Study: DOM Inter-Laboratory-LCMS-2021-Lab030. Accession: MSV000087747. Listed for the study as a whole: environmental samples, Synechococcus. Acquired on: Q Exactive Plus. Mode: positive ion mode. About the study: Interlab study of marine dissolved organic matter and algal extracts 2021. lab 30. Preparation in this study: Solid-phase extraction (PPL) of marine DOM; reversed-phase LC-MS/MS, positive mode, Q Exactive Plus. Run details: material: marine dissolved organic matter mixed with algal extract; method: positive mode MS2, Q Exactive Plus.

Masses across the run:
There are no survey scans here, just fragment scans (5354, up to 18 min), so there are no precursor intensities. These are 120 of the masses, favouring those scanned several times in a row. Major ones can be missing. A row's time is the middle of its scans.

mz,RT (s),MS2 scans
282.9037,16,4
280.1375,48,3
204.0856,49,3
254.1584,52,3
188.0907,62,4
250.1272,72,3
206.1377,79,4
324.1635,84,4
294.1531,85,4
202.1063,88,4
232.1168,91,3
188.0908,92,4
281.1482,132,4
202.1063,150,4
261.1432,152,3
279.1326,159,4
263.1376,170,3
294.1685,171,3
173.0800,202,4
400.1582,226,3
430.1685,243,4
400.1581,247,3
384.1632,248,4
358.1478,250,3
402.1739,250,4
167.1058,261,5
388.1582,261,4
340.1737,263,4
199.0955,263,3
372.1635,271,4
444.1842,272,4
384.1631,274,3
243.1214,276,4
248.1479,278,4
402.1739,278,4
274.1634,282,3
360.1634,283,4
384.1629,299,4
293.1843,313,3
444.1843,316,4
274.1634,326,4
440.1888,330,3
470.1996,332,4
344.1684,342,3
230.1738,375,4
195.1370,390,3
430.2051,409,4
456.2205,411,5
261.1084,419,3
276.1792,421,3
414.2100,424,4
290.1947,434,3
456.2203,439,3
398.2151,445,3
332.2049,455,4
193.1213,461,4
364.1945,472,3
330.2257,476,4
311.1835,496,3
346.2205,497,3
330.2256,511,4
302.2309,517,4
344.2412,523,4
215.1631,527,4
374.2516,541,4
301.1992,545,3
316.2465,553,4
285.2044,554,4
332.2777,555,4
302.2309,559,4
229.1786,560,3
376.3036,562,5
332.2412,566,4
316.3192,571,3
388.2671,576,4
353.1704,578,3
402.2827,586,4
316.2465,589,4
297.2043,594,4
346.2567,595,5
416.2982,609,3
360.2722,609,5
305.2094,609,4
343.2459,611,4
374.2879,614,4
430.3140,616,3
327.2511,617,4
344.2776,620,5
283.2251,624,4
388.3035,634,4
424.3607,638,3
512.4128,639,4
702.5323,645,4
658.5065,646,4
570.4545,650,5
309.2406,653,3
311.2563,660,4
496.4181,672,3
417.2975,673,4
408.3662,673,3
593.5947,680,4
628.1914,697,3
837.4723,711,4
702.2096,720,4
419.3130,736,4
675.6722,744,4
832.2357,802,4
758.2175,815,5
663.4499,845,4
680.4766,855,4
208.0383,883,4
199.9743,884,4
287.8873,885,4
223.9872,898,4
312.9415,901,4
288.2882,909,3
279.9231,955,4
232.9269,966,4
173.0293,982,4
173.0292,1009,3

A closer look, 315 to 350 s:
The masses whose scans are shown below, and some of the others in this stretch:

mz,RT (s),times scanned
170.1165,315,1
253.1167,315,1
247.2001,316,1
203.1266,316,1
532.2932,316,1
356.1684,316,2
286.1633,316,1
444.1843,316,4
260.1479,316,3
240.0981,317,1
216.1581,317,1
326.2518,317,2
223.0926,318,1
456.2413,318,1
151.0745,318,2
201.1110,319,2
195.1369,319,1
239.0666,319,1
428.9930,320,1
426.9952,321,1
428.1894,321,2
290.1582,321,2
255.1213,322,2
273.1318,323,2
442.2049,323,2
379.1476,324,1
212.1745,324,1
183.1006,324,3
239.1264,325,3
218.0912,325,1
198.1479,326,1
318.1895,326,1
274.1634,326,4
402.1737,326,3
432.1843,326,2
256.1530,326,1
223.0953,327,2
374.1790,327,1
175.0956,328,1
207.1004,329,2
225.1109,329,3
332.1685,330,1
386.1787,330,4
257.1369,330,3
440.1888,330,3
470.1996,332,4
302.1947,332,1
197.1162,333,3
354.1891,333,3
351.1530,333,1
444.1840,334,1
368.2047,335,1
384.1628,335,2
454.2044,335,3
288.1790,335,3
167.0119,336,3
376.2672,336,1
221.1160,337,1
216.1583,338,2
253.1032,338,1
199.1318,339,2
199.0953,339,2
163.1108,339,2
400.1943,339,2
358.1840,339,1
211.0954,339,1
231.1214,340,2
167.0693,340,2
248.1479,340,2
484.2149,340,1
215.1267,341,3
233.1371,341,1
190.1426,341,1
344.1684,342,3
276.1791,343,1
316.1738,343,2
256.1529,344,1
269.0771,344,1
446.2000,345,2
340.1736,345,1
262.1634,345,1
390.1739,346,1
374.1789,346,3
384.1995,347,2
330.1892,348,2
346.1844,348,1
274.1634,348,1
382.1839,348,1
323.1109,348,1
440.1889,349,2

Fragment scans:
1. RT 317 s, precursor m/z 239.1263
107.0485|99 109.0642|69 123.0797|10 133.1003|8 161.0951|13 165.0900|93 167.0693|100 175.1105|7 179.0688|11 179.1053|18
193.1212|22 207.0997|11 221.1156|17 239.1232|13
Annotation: Ion formula C13H19O4+; adduct and structure open.

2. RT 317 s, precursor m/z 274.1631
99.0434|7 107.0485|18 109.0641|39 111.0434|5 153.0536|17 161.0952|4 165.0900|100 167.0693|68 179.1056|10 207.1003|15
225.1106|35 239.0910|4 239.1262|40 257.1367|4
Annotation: Ion C13H24NO5+, likely [M+NH4]+ of C13H20O5; structure open.

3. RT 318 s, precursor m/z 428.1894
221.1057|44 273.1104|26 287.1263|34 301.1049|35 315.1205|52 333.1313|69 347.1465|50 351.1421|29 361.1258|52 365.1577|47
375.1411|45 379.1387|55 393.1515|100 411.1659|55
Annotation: Ion C20H30NO9+, likely [M+NH4]+ of C20H26O9; structure open.

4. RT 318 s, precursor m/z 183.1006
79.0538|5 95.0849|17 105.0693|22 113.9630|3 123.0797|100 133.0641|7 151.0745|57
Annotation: Ion C10H15O3+, likely [M+H]+ of C10H14O3; structure open.

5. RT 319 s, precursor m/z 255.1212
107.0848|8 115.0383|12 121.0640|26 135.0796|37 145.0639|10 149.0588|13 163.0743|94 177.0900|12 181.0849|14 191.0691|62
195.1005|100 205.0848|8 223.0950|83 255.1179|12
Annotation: Ion formula C13H19O5+; adduct and structure open.

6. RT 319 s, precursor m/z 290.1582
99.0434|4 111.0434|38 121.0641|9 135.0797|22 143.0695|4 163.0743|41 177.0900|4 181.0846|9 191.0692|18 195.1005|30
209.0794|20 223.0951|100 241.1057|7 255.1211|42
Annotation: Ion formula C13H24NO6+; adduct and structure open.

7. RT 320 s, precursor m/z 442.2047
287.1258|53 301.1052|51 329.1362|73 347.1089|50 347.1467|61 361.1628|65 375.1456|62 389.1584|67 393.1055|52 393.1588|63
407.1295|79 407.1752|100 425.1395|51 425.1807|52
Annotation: Ion formula C21H32NO9+; adduct and structure open. This scan alone may not settle the call.

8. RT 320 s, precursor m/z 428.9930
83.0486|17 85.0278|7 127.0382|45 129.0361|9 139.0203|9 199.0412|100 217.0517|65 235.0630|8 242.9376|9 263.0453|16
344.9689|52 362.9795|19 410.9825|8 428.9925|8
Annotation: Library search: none. No formula scored well. Low-mass fragments fit 127.0382 C6H7O3+, 85.0278 C4H5O2+, 83.0486 C5H7O+.

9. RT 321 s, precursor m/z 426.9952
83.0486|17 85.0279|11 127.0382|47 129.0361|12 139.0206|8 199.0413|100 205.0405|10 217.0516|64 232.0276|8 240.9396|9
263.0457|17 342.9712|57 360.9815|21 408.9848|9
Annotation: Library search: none. Ranked ion formulas (unconfirmed): C15H11F3KN2O5S+, score 0.11. Low-mass fragments fit 127.0382 C6H7O3+, 85.0279 C4H5O2+, 83.0486 C5H7O+.

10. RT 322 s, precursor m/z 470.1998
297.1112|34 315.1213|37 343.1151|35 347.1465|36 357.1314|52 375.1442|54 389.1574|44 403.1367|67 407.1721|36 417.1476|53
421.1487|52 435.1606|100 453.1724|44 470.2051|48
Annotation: Ion C22H32NO10+, likely [M+NH4]+ of C22H28O10; structure open.

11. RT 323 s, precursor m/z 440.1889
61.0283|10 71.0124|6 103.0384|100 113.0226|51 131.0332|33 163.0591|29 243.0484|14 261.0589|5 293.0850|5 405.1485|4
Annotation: Ion formula C21H30NO9+; adduct and structure open. This scan alone may not settle the call.

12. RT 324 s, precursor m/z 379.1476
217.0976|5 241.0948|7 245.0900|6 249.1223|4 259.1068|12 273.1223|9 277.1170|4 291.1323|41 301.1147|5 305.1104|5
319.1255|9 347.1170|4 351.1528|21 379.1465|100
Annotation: Tentative composition C18H23N2O7+.

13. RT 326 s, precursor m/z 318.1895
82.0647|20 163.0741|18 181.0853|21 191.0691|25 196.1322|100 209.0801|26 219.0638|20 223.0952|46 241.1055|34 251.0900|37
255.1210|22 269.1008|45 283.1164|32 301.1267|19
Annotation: Tentative composition C15H28NO6+.

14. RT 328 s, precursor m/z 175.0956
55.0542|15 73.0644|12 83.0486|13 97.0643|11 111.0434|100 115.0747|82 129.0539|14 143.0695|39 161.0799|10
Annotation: [M+H]+ of C8H14O4, probably Dimethyl adipate, COC(=O)CCCCC(=O)OC. Likely class: Fatty Acyls.
Possible structures for C8H14O4 [M+H]+ (probability): Dimethyl adipate, COC(=O)CCCCC(=O)OC 0.76; none of these 0.24

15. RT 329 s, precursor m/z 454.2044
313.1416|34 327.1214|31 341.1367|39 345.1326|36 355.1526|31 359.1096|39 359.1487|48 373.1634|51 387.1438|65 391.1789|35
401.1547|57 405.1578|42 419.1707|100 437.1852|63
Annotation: Ion C22H32NO9+, likely [M+NH4]+ of C22H28O9; structure open.

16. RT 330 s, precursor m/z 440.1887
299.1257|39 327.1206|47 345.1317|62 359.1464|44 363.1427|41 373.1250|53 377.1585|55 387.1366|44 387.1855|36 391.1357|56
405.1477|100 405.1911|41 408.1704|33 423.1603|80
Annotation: Ion formula C21H30NO9+; adduct and structure open.

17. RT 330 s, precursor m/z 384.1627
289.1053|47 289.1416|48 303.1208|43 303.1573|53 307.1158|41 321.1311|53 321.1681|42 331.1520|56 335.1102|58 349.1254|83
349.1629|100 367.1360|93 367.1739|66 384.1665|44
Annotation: Ion C18H26NO8+, likely [M+NH4]+ of C18H22O8; structure open.

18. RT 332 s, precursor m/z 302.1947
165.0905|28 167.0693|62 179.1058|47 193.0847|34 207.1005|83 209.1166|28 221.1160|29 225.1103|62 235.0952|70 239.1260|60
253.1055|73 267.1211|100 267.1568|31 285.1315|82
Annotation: Tentative composition C15H28NO5+.

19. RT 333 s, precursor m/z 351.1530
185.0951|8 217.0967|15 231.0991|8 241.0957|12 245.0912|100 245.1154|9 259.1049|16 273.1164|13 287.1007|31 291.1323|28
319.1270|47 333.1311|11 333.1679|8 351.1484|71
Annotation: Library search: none. Ranked ion formulas (unconfirmed): C17H23N2O6+, score 0.47. Mass differences fit CH4O to 319.1270, C2H4O2 to 291.1323.

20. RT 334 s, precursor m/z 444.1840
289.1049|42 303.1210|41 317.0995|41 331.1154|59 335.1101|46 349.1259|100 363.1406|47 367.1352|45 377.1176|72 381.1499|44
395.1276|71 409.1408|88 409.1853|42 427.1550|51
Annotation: Ion formula C20H30NO10+; adduct and structure open. This scan alone may not settle the call.

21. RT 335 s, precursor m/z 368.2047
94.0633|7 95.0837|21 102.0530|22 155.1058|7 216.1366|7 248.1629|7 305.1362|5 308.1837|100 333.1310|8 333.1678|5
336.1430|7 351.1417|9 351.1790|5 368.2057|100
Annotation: Ion C19H30NO6+, likely [M+H]+ of C19H29NO6; structure open.

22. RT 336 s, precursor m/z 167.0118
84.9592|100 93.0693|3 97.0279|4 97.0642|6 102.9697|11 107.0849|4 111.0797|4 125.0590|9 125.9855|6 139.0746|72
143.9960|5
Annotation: Reads as calcium adduct ion (CaC5H7N2O2+). This scan alone may not settle the call.

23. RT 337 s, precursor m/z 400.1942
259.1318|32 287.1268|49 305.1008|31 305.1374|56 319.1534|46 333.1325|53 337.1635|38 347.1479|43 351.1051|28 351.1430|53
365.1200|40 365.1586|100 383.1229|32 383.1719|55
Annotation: Ion C19H30NO8+, likely [M+NH4]+ of C19H26O8; structure open.

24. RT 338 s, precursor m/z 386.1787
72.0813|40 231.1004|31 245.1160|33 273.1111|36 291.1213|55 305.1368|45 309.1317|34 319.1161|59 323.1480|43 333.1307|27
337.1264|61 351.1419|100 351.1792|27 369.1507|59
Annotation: Ion formula C18H28NO8+; adduct and structure open.

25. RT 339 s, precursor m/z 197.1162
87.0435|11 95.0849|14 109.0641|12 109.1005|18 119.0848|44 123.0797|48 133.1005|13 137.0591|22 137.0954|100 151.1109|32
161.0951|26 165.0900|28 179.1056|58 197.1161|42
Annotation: Level 3: related to the [M+H]+ ion of Methyl jasmonate, CCC=CCC1C(=O)CCC1CC(=O)OC, with -C2H4 (-28.0313 Da). (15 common, 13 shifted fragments) That gives C11H16O3 ([M+H]+). The link is tentative.

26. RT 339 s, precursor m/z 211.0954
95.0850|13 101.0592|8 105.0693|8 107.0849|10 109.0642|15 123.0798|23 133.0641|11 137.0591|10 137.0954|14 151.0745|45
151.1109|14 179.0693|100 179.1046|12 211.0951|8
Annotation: Ion formula C11H15O4+; adduct and structure open.

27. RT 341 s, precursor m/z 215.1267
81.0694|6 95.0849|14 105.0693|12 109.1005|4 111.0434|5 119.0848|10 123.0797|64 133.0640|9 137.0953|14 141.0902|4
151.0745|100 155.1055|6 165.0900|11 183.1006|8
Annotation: Ion formula C11H19O4+; adduct and structure open.

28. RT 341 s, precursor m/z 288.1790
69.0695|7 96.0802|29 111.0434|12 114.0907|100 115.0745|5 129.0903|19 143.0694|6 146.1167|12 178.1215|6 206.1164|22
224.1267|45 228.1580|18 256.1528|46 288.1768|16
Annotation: Ion C14H26NO5+, likely [M+H]+ of C14H25NO5; structure open. Likely class: Fatty Acyls.
Possible structures for C14H25NO5 [M+H]+ (probability): COC(=O)CCCCCNC(=O)CCCCCC(=O)O (in silico) 0.10; COC(=O)CCCCCNC(=O)CCCCC(=O)OC (in silico) 0.05; none of these 0.85

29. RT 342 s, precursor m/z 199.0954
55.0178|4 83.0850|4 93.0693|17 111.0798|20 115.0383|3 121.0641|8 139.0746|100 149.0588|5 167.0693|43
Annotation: Ion formula C10H15O4+; adduct and structure open.

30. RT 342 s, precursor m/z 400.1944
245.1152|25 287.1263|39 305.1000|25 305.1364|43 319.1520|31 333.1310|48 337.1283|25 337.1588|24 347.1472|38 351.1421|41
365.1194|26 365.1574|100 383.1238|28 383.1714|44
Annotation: Ion C19H30NO8+, likely [M+NH4]+ of C19H26O8; structure open.

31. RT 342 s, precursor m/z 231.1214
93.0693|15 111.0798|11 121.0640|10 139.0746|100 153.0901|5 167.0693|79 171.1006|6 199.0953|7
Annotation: Ion C11H19O5+, likely [M+H]+ of C11H18O5; structure open.
Possible structures for C11H18O5 [M+H]+ (probability): dimethyl 4-oxononanedioate, COC(=O)CCCCC(=O)CCC(=O)OC 0.18; none of these 0.82

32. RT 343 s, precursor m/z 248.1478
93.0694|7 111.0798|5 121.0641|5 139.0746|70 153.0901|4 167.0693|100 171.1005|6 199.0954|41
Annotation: Comes out with scan 31, and the two masses fit one molecule, C11H18O5, as [M+H]+ there and [M+NH4]+ here. That would make the ion C11H22NO5+.

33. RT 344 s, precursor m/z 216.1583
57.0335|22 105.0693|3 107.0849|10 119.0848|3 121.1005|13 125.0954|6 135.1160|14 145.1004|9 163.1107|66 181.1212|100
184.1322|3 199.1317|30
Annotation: Ion C11H22NO3+, likely [M+NH4]+ of C11H18O3; structure open. Likely class: Lactones.
Possible structures for C11H18O3 [M+NH4]+ (probability): CCC(=O)CCCCC1CCC(=O)O1 (in silico) 0.13; 5-(6-oxoheptyl)oxolan-2-one, CC(=O)CCCCCC1CCC(=O)O1 0.06; none of these 0.81

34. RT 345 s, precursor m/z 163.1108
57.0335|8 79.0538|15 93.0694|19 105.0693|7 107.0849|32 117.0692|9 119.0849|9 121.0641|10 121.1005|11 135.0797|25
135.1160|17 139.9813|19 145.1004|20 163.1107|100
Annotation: Elutes with scan 33, and the two masses fit one molecule, C11H18O3, as [M+NH4]+ there and [M+H-2H2O]+ here. So this ion is probably C11H15O+.

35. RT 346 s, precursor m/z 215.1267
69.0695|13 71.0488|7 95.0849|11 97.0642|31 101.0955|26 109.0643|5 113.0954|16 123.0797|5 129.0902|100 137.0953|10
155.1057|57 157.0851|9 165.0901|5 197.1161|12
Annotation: Ion formula C11H19O4+; adduct and structure open.

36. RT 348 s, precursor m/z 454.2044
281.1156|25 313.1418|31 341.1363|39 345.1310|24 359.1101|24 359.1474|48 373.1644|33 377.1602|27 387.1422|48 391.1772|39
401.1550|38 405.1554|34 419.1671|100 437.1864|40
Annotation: Ion C22H32NO9+, likely [M+NH4]+ of C22H28O9; structure open.

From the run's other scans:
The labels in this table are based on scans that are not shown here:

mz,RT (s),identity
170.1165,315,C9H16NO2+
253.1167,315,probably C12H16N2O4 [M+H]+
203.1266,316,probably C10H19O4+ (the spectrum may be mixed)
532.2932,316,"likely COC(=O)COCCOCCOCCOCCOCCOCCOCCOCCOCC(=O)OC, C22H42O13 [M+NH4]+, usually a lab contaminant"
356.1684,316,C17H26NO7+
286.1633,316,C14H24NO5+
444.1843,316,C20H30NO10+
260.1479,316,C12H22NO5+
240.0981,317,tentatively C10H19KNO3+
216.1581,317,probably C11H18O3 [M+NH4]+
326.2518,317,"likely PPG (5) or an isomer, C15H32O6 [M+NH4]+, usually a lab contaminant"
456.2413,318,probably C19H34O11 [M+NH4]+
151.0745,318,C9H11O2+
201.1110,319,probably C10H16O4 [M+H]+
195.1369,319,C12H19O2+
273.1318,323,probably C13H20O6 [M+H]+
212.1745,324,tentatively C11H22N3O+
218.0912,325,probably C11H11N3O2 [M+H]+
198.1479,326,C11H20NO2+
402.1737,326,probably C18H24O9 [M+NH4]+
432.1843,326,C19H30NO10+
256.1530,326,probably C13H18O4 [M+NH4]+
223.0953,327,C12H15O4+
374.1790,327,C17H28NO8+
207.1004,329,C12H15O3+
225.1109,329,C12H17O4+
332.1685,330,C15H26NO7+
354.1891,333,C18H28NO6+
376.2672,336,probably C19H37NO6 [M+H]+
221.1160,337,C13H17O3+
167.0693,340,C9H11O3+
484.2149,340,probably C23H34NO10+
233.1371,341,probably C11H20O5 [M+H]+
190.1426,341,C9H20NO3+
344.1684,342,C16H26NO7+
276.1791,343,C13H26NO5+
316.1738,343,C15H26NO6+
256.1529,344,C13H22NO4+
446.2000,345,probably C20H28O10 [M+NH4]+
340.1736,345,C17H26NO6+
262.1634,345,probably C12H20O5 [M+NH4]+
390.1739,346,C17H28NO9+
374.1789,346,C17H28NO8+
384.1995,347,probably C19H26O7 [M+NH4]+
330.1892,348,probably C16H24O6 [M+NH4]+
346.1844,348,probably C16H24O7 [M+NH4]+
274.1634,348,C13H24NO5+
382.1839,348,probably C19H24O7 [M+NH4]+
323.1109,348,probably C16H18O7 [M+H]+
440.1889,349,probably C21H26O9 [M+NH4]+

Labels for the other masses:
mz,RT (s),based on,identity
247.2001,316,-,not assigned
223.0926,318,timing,probably [M+Na]+ of the molecule that gives 201.1110 (C10H16O4)
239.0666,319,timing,probably [M+K]+ of the molecule that gives 201.1110 (C10H16O4)
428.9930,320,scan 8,not assigned
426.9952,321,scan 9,not assigned
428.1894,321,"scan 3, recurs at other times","probably C20H26O9 [M+NH4]+ (perhaps background, or a peak's tail)"
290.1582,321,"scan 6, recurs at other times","C13H24NO6+ (perhaps background, or a peak's tail)"
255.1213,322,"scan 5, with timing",probably [M+H-H2O]+ of the molecule that gives 273.1318 (C13H20O6)
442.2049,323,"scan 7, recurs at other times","probably C21H32NO9+ (perhaps background, or a peak's tail)"
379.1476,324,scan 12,tentatively C18H23N2O7+
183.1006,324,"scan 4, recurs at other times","probably C10H14O3 [M+H]+ (perhaps background, or a peak's tail)"
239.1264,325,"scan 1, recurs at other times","C13H19O4+ (perhaps background, or a peak's tail)"
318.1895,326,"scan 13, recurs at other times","tentatively C15H28NO6+ (perhaps background, or a peak's tail)"
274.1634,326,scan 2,probably C13H20O5 [M+NH4]+
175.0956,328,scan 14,"likely Dimethyl adipate, C8H14O4 [M+H]+, usually a lab contaminant"
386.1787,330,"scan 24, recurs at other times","C18H28NO8+ (perhaps background, or a peak's tail)"
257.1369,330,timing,probably [M+H]+ of the molecule that gives 274.1634 (C13H20O5)
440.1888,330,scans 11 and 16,probably C21H30NO9+
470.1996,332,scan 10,probably C22H28O10 [M+NH4]+
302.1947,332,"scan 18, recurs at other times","tentatively C15H28NO5+ (perhaps background, or a peak's tail)"
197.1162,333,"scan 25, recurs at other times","probably C11H16O3 [M+H]+ (perhaps background, or a peak's tail)"
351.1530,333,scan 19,not assigned
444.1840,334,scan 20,probably C20H30NO10+
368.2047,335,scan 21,probably C19H29NO6 [M+H]+
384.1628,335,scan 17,probably C18H22O8 [M+NH4]+
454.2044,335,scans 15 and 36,probably C22H28O9 [M+NH4]+
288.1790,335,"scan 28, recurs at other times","probably C14H25NO5 [M+H]+ (perhaps background, or a peak's tail)"
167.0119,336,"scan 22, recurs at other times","probably a calcium adduct ion (perhaps background, or a peak's tail)"
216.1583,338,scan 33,probably C11H18O3 [M+NH4]+
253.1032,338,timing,probably [M+Na]+ of the molecule that gives 231.1214 (C11H18O5)
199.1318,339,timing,probably [M+H]+ of the molecule that gives 216.1583 (C11H18O3)
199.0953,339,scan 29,C10H15O4+
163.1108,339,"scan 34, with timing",probably [M+H-2H2O]+ of the molecule that gives 216.1583 (C11H18O3)
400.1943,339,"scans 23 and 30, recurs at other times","probably C19H26O8 [M+NH4]+ (perhaps background, or a peak's tail)"
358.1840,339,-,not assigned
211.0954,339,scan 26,C11H15O4+
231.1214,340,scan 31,probably C11H18O5 [M+H]+
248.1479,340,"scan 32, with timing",probably [M+NH4]+ of the molecule that gives 231.1214 (C11H18O5)
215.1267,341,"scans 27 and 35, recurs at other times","C11H19O4+ (perhaps background, or a peak's tail)"
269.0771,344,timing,probably [M+K]+ of the molecule that gives 231.1214 (C11H18O5)

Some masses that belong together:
- At 319 s, 3 masses probably come from one molecule, C10H16O4: 201.1110 [M+H]+, 223.0926 [M+Na]+ and 239.0666 [M+K]+.
- At 323 s, 2 masses probably come from one molecule, C13H20O6: 273.1318 [M+H]+ and 255.1213 [M+H-H2O]+.
- At 326 s, 2 masses probably come from one molecule, C13H20O5: 274.1634 [M+NH4]+ and 257.1369 [M+H]+.
- At 338 s, 3 masses probably come from one molecule, C11H18O3: 216.1583 [M+NH4]+, 199.1318 [M+H]+ and 163.1108 [M+H-2H2O]+.
- At 340 s, 4 masses probably come from one molecule, C11H18O5: 231.1214 [M+H]+, 253.1032 [M+Na]+, 248.1479 [M+NH4]+ and 269.0771 [M+K]+.